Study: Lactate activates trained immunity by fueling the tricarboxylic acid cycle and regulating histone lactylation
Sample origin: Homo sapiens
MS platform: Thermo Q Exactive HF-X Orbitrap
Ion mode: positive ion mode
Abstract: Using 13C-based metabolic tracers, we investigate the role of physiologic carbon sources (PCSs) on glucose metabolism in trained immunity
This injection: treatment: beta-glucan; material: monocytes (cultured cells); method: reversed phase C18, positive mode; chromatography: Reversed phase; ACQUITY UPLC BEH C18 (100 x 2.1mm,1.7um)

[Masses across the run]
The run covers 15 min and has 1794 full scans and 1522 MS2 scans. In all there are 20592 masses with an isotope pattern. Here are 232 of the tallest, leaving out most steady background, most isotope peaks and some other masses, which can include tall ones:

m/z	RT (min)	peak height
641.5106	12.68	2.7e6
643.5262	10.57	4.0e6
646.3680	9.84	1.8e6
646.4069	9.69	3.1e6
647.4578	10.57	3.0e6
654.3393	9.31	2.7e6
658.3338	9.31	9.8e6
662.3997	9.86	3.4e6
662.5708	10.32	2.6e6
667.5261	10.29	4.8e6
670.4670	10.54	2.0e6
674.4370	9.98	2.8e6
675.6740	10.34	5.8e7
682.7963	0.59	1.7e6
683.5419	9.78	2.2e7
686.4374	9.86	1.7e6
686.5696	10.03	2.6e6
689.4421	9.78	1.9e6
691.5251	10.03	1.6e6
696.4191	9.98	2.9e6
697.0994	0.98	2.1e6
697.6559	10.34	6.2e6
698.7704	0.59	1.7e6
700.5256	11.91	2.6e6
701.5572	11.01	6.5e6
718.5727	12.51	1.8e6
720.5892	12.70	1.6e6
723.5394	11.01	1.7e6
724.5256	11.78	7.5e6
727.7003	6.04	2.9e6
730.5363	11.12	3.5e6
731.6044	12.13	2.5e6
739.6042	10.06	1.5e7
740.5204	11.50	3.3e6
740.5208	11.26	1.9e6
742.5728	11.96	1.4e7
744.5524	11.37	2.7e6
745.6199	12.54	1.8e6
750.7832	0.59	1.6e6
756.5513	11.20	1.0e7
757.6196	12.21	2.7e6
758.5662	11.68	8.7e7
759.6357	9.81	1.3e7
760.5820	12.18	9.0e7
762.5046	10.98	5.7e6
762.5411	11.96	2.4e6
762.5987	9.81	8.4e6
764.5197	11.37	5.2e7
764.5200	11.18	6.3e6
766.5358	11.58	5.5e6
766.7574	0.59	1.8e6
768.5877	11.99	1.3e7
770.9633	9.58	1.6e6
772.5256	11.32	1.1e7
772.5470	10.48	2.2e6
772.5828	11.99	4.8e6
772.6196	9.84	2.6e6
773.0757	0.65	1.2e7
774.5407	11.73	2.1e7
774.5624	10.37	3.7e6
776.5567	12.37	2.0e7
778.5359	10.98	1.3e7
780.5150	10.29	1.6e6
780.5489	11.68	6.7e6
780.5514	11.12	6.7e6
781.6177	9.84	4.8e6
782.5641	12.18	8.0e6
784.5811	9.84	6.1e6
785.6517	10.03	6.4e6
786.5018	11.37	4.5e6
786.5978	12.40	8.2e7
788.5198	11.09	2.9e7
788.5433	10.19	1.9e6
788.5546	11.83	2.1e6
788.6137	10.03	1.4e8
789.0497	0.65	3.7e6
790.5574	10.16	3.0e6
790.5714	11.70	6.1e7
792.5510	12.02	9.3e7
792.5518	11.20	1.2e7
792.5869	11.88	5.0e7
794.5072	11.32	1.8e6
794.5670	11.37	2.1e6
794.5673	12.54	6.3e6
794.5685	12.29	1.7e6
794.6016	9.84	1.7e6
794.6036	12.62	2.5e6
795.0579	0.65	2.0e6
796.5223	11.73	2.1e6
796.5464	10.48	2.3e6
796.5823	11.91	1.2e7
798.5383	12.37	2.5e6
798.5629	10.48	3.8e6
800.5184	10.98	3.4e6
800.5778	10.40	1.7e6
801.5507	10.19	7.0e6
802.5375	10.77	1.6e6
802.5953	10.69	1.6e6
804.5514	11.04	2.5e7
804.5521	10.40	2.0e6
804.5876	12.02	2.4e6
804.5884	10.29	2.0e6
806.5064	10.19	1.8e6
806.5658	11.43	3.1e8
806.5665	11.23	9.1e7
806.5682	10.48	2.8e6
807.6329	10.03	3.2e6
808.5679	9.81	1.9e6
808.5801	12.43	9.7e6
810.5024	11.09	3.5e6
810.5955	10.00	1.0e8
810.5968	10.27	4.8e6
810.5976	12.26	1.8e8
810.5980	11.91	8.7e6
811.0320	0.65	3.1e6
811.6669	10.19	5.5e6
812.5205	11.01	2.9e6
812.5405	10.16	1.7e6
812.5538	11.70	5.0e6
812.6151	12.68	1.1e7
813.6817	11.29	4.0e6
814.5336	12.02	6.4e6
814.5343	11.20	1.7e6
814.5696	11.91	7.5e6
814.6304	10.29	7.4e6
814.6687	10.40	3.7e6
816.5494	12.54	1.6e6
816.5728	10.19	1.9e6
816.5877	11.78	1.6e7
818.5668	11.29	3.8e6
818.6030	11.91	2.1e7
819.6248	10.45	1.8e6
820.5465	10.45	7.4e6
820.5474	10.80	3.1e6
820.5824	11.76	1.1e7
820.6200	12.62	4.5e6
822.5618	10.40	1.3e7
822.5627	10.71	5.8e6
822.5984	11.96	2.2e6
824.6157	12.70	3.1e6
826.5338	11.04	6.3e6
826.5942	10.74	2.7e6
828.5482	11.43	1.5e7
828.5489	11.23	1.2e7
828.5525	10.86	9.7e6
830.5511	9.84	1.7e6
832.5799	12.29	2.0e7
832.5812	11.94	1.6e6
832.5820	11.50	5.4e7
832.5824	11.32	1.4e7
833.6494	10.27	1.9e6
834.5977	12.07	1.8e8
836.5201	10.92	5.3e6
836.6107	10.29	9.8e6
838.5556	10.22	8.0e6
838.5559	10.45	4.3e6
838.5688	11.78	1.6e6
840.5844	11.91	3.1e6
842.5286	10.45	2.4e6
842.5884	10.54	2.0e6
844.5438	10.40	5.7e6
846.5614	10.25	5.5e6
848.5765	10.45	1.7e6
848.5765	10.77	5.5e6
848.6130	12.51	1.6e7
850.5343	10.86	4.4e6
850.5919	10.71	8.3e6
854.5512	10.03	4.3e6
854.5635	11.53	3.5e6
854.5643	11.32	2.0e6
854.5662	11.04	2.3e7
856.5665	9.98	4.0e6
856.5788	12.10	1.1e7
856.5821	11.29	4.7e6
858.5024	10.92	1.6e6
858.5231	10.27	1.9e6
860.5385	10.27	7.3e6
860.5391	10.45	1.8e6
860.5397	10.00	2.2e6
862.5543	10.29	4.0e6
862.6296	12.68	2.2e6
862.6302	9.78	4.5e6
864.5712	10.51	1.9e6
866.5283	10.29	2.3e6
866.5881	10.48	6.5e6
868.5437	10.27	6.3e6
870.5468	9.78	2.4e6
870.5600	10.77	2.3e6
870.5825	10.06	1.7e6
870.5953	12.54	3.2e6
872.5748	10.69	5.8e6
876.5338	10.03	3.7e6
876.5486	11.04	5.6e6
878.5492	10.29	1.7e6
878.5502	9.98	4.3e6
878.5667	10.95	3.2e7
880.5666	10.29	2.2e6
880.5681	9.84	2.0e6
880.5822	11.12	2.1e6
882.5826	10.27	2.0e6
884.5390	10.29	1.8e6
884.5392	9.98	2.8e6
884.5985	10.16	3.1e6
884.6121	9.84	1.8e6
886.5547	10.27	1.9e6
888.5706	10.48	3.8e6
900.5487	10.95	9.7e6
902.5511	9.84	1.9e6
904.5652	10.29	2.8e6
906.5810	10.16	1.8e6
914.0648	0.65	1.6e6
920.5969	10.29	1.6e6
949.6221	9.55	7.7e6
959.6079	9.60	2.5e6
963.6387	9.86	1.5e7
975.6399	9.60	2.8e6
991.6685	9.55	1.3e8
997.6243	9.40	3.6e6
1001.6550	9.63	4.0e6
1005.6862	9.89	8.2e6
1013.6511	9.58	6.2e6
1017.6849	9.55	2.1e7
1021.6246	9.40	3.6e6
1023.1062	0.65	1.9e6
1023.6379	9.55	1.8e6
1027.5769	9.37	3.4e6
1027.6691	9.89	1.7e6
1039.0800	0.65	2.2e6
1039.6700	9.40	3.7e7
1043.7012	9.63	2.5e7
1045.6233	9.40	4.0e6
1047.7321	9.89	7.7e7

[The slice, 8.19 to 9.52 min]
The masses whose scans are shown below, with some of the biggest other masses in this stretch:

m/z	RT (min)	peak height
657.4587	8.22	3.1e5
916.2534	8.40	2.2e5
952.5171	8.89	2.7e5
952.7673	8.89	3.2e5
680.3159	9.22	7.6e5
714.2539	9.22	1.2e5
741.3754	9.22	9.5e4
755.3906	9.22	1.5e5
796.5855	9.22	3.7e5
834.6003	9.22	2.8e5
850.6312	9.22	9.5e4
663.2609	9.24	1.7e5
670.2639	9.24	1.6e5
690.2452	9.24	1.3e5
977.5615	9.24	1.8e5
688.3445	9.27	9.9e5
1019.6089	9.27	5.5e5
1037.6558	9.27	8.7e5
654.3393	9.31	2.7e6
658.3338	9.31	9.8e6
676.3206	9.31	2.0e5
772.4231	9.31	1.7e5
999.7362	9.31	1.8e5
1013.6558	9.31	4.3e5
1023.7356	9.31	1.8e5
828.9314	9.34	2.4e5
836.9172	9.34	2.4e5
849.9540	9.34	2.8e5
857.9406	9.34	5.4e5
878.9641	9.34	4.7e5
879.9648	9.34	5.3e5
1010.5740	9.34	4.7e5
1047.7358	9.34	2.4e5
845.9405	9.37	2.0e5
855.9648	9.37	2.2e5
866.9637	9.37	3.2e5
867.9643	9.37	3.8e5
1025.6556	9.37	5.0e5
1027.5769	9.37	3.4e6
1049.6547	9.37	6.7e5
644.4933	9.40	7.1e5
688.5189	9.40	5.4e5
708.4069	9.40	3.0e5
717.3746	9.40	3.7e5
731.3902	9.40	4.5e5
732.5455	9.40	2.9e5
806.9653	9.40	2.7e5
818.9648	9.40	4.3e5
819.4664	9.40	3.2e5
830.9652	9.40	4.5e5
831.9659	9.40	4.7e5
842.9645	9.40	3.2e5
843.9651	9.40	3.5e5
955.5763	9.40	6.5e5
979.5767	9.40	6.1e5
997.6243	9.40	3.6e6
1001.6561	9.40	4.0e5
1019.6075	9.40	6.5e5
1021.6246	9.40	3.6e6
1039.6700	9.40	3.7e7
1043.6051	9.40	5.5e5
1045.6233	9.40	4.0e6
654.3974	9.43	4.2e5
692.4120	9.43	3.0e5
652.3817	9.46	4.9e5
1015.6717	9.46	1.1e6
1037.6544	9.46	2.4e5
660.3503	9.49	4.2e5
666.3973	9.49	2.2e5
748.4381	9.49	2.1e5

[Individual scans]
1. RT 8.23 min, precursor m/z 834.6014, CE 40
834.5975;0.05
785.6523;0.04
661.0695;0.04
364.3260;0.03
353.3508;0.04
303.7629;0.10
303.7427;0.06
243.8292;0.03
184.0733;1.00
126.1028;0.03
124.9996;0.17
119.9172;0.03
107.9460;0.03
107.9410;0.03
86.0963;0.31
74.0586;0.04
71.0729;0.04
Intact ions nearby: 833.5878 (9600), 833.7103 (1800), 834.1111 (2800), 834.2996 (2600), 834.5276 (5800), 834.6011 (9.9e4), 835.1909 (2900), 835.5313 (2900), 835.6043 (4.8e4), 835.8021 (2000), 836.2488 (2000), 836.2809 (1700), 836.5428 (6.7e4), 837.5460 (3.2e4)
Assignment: [M+H]+ of PC 40:6, C48H84NO8P (rule-based lipid annotation).
Fragment ions:
- 86.0963 C5H12N+
- 834.5975 precursor

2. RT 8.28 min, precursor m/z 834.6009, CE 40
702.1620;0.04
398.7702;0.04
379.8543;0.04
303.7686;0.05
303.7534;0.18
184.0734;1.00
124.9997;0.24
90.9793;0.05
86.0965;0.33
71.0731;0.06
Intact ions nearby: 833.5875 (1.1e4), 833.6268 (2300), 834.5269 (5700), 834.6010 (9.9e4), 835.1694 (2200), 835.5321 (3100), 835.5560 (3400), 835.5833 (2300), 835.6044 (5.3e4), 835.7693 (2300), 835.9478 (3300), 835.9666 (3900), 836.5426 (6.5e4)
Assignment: PC 40:6, C48H84NO8P, [M+H]+; phosphatidylcholine by its class-specific fragments.
Fragment ions:
- 86.0965 C5H12N+

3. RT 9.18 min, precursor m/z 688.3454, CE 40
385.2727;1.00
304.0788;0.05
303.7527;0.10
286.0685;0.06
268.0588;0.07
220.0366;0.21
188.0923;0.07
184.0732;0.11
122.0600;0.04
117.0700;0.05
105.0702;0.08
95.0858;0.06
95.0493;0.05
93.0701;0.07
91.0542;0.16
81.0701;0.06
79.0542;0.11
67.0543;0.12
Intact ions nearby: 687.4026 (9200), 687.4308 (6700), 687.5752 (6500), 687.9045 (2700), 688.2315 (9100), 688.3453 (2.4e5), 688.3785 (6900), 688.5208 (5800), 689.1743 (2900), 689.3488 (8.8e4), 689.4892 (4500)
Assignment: Ion formula probably C33H55NO12P+. Confidence 0.69.
Fragment ions:
- 67.0543 C5H7+
- 79.0542 C6H7+
- 81.0701 C6H9+
- 91.0542 C7H7+
- 93.0701 C7H9+
- 95.0493 C6H7O+
- 95.0858 C7H11+
- 105.0702 C8H9+
- 117.0700 C9H9+
- 122.0600 C7H8NO+
- 188.0923 C8H14NO4+
- 220.0366 C7H11NO5P+
- 268.0588 C8H15NO7P+
- 286.0685 C8H17NO8P+
- 304.0788 C8H19NO9P+
Candidates for C33H54NO12P [M+H]+, with the chance of each:
- CCC=CCC=CCC=CCC=CCC=CCC=CCCC(=O)OC(CO)COP(=O)(O)OCCNCC1(O)OCC(O)C(O)C1O (30%)
- CCC=CCC=CCC=CCC=CCC=CCC=CCCC(=O)OCC(O)COP(=O)(O)OCCNCC1(O)OCC(O)C(O)C1O (20%)
- something else (50%)

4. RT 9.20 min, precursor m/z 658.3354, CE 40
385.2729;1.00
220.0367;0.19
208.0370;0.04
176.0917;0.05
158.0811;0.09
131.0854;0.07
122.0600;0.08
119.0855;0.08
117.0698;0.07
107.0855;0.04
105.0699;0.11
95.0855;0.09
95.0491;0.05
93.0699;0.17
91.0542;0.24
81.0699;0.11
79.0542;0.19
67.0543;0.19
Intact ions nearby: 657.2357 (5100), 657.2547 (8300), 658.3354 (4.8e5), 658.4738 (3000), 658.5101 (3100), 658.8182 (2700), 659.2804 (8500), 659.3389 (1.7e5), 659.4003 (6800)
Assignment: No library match. Tentative formulas, best first: C39H48NO8+ 0.47. Low-mass fragments fit 158.0811 C7H12NO3+, 131.0854 C10H11+, 122.0600 C7H8NO+, 119.0855 C9H11+, 117.0698 C9H9+, 105.0699 C8H9+, 95.0855 C7H11+, 93.0699 C7H9+, 91.0542 C7H7+, 81.0699 C6H9+, 79.0542 C6H7+, 67.0543 C5H7+.

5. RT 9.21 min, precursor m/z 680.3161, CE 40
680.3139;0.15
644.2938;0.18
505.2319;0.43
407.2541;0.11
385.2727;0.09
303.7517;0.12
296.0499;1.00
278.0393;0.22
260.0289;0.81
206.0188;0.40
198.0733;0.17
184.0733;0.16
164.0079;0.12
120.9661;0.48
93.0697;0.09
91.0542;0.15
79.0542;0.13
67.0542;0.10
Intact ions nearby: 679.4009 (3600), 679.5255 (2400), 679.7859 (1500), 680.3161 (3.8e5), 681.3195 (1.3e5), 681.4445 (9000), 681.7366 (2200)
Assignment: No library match. No confident formula. Low-mass fragments fit 93.0697 C7H9+, 91.0542 C7H7+, 79.0542 C6H7+, 67.0542 C5H7+.

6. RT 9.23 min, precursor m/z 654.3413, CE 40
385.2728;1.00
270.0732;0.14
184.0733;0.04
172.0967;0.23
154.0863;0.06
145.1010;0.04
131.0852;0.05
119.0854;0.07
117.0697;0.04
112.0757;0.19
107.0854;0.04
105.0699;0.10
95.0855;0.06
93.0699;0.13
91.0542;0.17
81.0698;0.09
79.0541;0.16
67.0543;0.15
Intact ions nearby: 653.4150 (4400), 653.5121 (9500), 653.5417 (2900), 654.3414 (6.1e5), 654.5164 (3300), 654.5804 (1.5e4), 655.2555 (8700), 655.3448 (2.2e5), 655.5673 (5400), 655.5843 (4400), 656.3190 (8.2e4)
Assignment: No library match. Tentative formulas, best first: C40H48NO7+ 0.46. Low-mass fragments fit 154.0863 C8H12NO2+, 131.0852 C10H11+, 119.0854 C9H11+, 112.0757 C6H10NO+, 105.0699 C8H9+, 95.0855 C7H11+, 93.0699 C7H9+, 91.0542 C7H7+, 81.0698 C6H9+, 79.0541 C6H7+, 67.0543 C5H7+.

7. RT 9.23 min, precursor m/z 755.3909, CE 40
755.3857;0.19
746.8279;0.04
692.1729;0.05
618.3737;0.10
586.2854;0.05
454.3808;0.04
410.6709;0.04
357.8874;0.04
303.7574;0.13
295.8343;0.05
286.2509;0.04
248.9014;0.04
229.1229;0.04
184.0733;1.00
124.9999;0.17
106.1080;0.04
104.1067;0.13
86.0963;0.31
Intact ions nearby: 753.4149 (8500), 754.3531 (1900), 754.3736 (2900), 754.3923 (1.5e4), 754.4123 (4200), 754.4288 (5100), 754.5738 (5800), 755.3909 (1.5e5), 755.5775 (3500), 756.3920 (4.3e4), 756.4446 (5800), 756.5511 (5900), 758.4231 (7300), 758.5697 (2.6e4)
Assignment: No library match. No confident formula. Low-mass fragments fit 104.1067 C5H14NO+, 86.0963 C5H12N+.

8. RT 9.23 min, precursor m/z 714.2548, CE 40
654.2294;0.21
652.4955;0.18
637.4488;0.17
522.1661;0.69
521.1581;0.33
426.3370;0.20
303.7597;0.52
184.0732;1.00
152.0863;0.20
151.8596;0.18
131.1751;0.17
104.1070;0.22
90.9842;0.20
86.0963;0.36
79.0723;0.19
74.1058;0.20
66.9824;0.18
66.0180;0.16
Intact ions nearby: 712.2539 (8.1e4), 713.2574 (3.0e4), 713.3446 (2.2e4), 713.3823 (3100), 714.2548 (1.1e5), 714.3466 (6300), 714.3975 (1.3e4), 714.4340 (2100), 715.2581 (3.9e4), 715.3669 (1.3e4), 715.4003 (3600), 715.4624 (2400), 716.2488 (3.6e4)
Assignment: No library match. No confident formula. Low-mass fragments fit 104.1070 C5H14NO+, 86.0963 C5H12N+.

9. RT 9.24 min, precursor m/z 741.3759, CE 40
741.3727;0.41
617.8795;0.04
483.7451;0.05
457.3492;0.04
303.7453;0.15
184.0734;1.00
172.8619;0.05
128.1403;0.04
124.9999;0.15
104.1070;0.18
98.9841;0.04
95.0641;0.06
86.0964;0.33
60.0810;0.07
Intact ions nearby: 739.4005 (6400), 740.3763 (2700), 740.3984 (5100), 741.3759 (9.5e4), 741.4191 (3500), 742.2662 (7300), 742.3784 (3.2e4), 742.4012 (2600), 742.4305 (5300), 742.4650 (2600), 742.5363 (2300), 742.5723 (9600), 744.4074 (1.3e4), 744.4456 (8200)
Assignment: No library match. No confident formula. Low-mass fragments fit 104.1070 C5H14NO+, 86.0964 C5H12N+, 60.0810 C3H10N+.

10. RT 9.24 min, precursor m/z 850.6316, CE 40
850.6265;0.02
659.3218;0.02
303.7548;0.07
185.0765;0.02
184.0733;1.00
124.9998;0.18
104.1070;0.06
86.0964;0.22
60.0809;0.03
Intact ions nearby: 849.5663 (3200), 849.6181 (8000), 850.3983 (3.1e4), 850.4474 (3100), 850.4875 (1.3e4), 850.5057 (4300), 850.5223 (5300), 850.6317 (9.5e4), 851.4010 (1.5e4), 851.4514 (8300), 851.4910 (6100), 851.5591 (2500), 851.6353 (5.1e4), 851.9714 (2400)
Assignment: Composition C49H89NO8P+; not identified further. Confidence 0.98.
Fragment ions:
- 86.0964 C5H12N+
- 104.1070 C5H14NO+
- 850.6265 precursor

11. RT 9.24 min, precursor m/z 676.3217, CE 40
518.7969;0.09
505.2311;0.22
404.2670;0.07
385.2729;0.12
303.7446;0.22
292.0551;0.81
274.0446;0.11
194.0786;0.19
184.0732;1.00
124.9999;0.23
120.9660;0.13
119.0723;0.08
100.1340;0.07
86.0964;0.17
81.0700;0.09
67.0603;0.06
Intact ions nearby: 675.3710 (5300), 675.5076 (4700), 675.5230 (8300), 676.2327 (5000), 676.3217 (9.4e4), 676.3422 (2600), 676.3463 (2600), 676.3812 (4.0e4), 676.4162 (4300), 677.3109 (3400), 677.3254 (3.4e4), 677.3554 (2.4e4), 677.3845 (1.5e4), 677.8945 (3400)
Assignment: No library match. No confident formula. Low-mass fragments fit 86.0964 C5H12N+, 81.0700 C6H9+.

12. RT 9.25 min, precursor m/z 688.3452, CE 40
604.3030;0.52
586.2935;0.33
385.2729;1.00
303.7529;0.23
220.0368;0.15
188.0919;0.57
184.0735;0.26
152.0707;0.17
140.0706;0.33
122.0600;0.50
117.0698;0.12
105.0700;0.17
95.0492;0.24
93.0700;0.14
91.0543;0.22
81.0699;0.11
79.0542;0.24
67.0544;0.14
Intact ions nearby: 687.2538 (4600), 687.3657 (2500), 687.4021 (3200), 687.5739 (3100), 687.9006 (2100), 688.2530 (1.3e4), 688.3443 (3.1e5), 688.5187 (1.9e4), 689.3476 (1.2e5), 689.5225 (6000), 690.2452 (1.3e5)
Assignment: [M+H]+ of C33H54NO12P; a weak lead is CCC=CCC=CCC=CCC=CCC=CCC=CCCC(=O)OC(CO)COP(=O)(O)OCCNCC1(O)OCC(O)C(O)C1O or something close to it. Confidence 0.51.
Fragment ions:
- 67.0544 C5H7+
- 79.0542 C6H7+
- 81.0699 C6H9+
- 91.0543 C7H7+
- 93.0700 C7H9+
- 95.0492 C6H7O+
- 105.0700 C8H9+
- 117.0698 C9H9+
- 122.0600 C7H8NO+
- 140.0706 C7H10NO2+
- 152.0707 C8H10NO2+
- 188.0919 C8H14NO4+
- 220.0368 C7H11NO5P+
- 586.2935 C32H45NO7P+
- 604.3030 C32H47NO8P+

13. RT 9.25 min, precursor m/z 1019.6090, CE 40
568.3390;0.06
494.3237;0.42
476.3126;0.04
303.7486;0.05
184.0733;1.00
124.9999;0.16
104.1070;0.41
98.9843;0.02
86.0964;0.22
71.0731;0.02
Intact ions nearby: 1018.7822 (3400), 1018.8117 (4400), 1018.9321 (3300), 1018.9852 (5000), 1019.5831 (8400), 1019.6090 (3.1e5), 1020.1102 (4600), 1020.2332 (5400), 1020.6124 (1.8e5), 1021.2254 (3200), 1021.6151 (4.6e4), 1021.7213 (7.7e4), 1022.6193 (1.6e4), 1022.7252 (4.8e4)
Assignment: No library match. No confident formula. Low-mass fragments fit 104.1070 C5H14NO+, 86.0964 C5H12N+.

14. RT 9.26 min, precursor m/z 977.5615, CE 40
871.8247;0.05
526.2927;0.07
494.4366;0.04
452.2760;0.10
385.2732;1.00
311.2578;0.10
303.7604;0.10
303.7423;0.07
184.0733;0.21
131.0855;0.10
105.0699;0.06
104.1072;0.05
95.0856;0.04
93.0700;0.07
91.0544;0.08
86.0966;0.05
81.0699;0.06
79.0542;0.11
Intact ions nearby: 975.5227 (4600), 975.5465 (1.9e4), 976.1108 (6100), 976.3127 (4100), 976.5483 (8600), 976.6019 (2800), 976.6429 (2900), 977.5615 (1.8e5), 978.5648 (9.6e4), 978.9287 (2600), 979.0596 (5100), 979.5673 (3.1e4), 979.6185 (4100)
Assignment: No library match. No confident formula. Low-mass fragments fit 131.0855 C10H11+, 105.0699 C8H9+, 93.0700 C7H9+, 91.0544 C7H7+, 81.0699 C6H9+, 79.0542 C6H7+.

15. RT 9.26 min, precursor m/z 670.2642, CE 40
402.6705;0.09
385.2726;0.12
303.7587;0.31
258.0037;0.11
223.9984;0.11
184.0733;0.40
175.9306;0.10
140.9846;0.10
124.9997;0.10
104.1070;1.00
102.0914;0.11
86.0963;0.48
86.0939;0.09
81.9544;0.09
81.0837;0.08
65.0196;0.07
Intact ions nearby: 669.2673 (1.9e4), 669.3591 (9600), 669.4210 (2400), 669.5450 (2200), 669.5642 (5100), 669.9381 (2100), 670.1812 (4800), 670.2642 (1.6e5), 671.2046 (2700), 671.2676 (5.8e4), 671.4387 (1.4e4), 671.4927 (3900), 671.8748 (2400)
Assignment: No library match. No confident formula. Low-mass fragments fit 104.1070 C5H14NO+, 102.0914 C5H12NO+, 86.0963 C5H12N+.

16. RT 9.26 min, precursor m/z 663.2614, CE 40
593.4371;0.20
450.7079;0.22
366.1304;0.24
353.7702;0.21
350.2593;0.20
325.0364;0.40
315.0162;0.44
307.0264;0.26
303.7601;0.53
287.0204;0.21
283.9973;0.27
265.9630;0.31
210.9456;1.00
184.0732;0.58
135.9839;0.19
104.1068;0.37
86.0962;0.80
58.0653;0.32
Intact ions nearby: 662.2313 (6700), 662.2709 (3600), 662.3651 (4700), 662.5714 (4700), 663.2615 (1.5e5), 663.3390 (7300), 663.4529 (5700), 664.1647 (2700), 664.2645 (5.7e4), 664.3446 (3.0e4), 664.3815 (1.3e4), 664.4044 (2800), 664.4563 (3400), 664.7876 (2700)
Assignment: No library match. No confident formula. Low-mass fragments fit 104.1068 C5H14NO+, 86.0962 C5H12N+, 58.0653 C3H8N+.

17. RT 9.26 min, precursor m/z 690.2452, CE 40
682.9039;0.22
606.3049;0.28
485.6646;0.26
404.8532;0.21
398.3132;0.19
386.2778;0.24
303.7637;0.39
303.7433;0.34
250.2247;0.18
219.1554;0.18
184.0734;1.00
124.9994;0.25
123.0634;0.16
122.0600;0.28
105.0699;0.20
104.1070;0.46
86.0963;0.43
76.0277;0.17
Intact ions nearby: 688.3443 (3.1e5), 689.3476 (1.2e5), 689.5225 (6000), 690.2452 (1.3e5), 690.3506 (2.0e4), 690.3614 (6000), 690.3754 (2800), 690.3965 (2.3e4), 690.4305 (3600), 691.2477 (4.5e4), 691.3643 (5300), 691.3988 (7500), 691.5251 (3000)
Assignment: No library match. No confident formula. Low-mass fragments fit 122.0600 C7H8NO+, 105.0699 C8H9+, 104.1070 C5H14NO+, 86.0963 C5H12N+.

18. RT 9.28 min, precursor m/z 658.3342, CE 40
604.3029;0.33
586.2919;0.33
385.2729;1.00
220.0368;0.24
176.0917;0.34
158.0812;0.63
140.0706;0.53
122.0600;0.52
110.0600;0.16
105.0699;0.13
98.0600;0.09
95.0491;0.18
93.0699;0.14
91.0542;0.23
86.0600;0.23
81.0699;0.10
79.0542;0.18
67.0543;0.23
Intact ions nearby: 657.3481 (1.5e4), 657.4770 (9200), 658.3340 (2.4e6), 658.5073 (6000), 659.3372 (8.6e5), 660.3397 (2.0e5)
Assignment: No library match. Tentative formulas, best first: C32H53NO11P+ 0.41; C39H48NO8+ 0.11. Precursor loses 3 H2O to 604.3029. Low-mass fragments fit 158.0812 C7H12NO3+, 140.0706 C7H10NO2+, 122.0600 C7H8NO+, 110.0600 C6H8NO+, 105.0699 C8H9+, 98.0600 C5H8NO+, 95.0491 C6H7O+, 93.0699 C7H9+, 91.0542 C7H7+, 86.0600 C4H8NO+, 81.0699 C6H9+, 79.0542 C6H7+, 67.0543 C5H7+.

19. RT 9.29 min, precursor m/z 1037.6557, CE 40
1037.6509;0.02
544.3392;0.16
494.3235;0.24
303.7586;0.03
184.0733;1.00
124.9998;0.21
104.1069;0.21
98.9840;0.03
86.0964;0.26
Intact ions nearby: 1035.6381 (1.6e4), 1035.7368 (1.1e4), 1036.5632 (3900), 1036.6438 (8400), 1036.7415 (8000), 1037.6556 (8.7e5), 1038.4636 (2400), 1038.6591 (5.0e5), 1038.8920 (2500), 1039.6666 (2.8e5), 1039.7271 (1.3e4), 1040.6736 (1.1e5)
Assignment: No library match. No confident formula. Low-mass fragments fit 104.1069 C5H14NO+, 86.0964 C5H12N+.

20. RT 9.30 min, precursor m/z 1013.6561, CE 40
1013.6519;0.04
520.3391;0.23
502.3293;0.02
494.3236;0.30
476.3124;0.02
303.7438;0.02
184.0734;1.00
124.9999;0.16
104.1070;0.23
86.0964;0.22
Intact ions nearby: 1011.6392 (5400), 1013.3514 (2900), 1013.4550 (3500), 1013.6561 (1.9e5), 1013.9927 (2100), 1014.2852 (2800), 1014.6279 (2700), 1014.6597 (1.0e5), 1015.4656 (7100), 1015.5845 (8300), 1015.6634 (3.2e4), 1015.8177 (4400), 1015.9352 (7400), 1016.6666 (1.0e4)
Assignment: Composition C48H100N2NaO14P2+; not identified further. This scan alone may not settle the call. Confidence 0.95.
Fragment ions:
- 86.0964 C5H12N+
- 104.1070 C5H14NO+
- 1013.6519 precursor

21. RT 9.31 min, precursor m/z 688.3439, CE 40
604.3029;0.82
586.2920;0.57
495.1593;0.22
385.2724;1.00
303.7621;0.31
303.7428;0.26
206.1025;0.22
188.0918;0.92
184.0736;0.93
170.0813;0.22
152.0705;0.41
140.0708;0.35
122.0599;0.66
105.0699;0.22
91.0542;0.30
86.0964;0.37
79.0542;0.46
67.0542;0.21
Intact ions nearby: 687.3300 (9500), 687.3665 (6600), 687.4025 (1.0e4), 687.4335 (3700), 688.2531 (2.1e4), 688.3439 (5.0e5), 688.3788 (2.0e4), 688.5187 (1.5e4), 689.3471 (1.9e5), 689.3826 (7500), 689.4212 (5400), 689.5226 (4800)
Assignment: C33H55NO12P+; most likely C33H54NO12P as [M+H]+. No structure assigned. This scan alone may not settle the call. Confidence 0.79.
Fragment ions:
- 67.0542 C5H7+
- 79.0542 C6H7+
- 86.0964 C5H12N+
- 91.0542 C7H7+
- 105.0699 C8H9+
- 122.0599 C7H8NO+
- 140.0708 C7H10NO2+
- 152.0705 C8H10NO2+
- 170.0813 C8H12NO3+
- 188.0918 C8H14NO4+
- 206.1025 C8H16NO5+
- 586.2920 C32H45NO7P+
- 604.3029 C32H47NO8P+
Candidates for C33H54NO12P [M+H]+, with the chance of each:
- CCC=CCC=CCC=CCC=CCC=CCC=CCCC(=O)OCC(O)COP(=O)(O)OCCNCC1(O)OCC(O)C(O)C1O (26%)
- CCC=CCC=CCC=CCC=CCC=CCC=CCCC(=O)OC(CO)COP(=O)(O)OCCNCC1(O)OCC(O)C(O)C1O (21%)
- something else (53%)

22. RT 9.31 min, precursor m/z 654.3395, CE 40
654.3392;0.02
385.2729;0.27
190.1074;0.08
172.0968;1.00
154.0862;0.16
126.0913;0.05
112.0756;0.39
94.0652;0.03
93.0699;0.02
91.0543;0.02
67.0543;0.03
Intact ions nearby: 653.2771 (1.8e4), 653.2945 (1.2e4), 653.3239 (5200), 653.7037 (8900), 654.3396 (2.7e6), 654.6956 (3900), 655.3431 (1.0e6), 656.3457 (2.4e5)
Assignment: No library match. Tentative formulas, best first: C33H53NO10P+ 0.58; C40H48NO7+ 0.38. If right, neutral C33H52NO10P, [M+H]+. Under C33H53NO10P+: assigned product ions: 190.1074 C8H16NO4+, 172.0968 C8H14NO3+, 154.0862 C8H12NO2+, 126.0913 C7H12NO+, 112.0756 C6H10NO+.

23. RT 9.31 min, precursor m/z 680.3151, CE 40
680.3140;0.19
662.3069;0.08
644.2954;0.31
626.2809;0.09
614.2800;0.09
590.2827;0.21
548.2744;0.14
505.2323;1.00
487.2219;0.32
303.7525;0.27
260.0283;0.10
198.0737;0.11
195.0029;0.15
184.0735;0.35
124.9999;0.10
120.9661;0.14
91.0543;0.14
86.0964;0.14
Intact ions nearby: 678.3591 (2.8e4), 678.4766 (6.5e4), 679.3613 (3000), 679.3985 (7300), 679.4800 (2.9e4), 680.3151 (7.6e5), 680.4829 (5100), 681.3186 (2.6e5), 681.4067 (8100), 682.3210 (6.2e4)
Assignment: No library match. No confident formula. Precursor loses 2 H2O to 644.2954, C5H8O4 to 548.2744. Low-mass fragments fit 91.0543 C7H7+, 86.0964 C5H12N+.

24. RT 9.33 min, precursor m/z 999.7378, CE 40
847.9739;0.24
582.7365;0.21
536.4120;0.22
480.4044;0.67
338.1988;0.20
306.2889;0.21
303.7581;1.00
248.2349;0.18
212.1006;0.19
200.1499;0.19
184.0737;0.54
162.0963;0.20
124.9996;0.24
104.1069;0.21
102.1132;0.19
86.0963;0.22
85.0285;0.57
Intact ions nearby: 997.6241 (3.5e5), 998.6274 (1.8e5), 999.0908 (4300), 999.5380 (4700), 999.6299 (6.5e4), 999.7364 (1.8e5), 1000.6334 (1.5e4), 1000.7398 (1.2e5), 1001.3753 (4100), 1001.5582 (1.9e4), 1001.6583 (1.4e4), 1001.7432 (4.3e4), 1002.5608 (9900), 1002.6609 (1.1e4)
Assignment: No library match. No confident formula. Low-mass fragments fit 104.1069 C5H14NO+, 86.0963 C5H12N+, 85.0285 C4H5O2+.

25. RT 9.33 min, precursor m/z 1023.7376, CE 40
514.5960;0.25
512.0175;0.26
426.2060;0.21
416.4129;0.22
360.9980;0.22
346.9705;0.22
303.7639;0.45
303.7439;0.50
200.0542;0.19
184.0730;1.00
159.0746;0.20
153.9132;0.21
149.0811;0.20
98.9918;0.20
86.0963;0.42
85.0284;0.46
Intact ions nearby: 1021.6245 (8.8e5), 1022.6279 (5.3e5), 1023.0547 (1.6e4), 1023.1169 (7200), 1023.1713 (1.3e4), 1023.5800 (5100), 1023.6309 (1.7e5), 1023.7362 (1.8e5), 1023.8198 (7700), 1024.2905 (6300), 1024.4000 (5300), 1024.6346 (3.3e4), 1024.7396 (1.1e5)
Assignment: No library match. No confident formula. Low-mass fragments fit 86.0963 C5H12N+, 85.0284 C4H5O2+. The spectrum may be mixed.

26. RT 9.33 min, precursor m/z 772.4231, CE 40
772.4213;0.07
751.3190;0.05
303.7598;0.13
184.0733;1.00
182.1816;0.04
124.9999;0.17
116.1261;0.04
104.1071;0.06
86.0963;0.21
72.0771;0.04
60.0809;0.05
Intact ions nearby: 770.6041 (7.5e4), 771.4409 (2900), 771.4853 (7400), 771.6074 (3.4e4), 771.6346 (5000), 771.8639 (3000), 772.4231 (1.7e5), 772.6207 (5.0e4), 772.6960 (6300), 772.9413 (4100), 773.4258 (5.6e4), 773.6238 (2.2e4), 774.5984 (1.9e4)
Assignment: C36H63N5O11P+; most likely C36H63N5O11P as [M]+. No structure assigned. Confidence 0.91. Class: Glycerophospholipids.
Fragment ions:
- 60.0809 C3H10N+
- 86.0963 C5H12N+
- 104.1071 C5H14NO+
- 772.4213 precursor
Candidates for C36H63N5O11P [M]+, with the chance of each:
- CCCCCCCCCCCCCCCC(=O)OCC(COP(=O)(O)OCC[N+](C)(C)C)OC(=O)CCCCCNc1ccc([N+](=O)[O-])c2nonc12 (43%)
- something else (57%)

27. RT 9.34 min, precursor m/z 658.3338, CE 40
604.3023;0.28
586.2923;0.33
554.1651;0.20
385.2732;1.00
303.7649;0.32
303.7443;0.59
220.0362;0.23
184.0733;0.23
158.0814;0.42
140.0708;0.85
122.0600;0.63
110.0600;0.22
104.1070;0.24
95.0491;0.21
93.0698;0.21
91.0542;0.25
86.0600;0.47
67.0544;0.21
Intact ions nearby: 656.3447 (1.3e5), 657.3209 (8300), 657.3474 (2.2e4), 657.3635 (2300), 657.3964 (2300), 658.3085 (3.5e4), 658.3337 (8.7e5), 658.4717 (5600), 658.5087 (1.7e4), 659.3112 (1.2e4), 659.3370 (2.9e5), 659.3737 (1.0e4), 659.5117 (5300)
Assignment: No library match. Tentative formulas, best first: C32H53NO11P+ 0.34. Precursor loses 3 H2O to 604.3023. Low-mass fragments fit 158.0814 C7H12NO3+, 140.0708 C7H10NO2+, 104.1070 C5H14NO+, 93.0698 C7H9+, 91.0542 C7H7+, 86.0600 C4H8NO+, 67.0544 C5H7+.

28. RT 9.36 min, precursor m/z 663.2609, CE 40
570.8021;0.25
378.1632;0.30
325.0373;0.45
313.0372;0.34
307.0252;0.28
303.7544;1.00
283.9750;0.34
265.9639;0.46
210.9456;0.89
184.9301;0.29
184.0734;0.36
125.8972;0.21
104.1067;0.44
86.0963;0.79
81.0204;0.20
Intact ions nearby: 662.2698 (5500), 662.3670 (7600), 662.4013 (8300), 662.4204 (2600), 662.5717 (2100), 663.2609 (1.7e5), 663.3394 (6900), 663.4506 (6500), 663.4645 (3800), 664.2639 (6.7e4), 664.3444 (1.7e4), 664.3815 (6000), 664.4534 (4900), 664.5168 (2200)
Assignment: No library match. No confident formula. Low-mass fragments fit 104.1067 C5H14NO+, 86.0963 C5H12N+.

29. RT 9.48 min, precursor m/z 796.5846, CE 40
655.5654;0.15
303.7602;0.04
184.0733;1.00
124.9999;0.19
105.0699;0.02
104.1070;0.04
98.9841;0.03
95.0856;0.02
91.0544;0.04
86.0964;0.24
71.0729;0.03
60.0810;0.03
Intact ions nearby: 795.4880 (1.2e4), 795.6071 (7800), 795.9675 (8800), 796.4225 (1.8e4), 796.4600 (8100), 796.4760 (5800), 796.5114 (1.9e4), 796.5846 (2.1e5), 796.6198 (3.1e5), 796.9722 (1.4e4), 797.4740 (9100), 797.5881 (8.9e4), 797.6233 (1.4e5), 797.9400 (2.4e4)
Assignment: Composition C45H83NO8P+; not identified further. Confidence 0.94.
Fragment ions:
- 86.0964 C5H12N+
- 655.5654 C43H75O4+ loss of C2H8NO4P

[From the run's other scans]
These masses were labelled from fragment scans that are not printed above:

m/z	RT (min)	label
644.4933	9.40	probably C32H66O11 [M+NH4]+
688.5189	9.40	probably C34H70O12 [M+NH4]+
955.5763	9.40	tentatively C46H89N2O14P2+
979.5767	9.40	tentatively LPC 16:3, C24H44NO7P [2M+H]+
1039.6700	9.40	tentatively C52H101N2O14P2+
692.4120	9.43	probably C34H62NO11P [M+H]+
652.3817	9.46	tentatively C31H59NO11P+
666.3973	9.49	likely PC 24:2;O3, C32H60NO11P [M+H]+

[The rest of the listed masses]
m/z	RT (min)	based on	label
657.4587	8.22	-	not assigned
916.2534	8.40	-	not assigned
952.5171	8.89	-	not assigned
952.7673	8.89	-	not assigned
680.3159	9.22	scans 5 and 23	not assigned
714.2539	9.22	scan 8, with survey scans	probably an isotope peak of 712.2531
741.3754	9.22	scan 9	not assigned
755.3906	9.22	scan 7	not assigned
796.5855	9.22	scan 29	C45H83NO8P+
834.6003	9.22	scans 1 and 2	PC 40:6, C48H84NO8P [M+H]+
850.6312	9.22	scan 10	C49H89NO8P+
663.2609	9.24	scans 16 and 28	not assigned
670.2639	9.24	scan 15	not assigned
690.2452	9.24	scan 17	not assigned
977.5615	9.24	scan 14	not assigned
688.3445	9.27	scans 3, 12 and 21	tentatively CCC=CCC=CCC=CCC=CCC=CCC=CCCC(=O)OC(CO)COP(=O)(O)OCCNCC1(O)OCC(O)C(O)C1O or an isomer, C33H54NO12P [M+H]+
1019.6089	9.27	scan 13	not assigned
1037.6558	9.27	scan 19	not assigned
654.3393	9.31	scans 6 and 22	not assigned
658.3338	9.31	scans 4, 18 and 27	not assigned
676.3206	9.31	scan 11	not assigned
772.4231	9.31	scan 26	probably C36H63N5O11P [M]+
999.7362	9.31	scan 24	not assigned
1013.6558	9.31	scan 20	probably C48H100N2NaO14P2+
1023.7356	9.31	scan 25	not assigned
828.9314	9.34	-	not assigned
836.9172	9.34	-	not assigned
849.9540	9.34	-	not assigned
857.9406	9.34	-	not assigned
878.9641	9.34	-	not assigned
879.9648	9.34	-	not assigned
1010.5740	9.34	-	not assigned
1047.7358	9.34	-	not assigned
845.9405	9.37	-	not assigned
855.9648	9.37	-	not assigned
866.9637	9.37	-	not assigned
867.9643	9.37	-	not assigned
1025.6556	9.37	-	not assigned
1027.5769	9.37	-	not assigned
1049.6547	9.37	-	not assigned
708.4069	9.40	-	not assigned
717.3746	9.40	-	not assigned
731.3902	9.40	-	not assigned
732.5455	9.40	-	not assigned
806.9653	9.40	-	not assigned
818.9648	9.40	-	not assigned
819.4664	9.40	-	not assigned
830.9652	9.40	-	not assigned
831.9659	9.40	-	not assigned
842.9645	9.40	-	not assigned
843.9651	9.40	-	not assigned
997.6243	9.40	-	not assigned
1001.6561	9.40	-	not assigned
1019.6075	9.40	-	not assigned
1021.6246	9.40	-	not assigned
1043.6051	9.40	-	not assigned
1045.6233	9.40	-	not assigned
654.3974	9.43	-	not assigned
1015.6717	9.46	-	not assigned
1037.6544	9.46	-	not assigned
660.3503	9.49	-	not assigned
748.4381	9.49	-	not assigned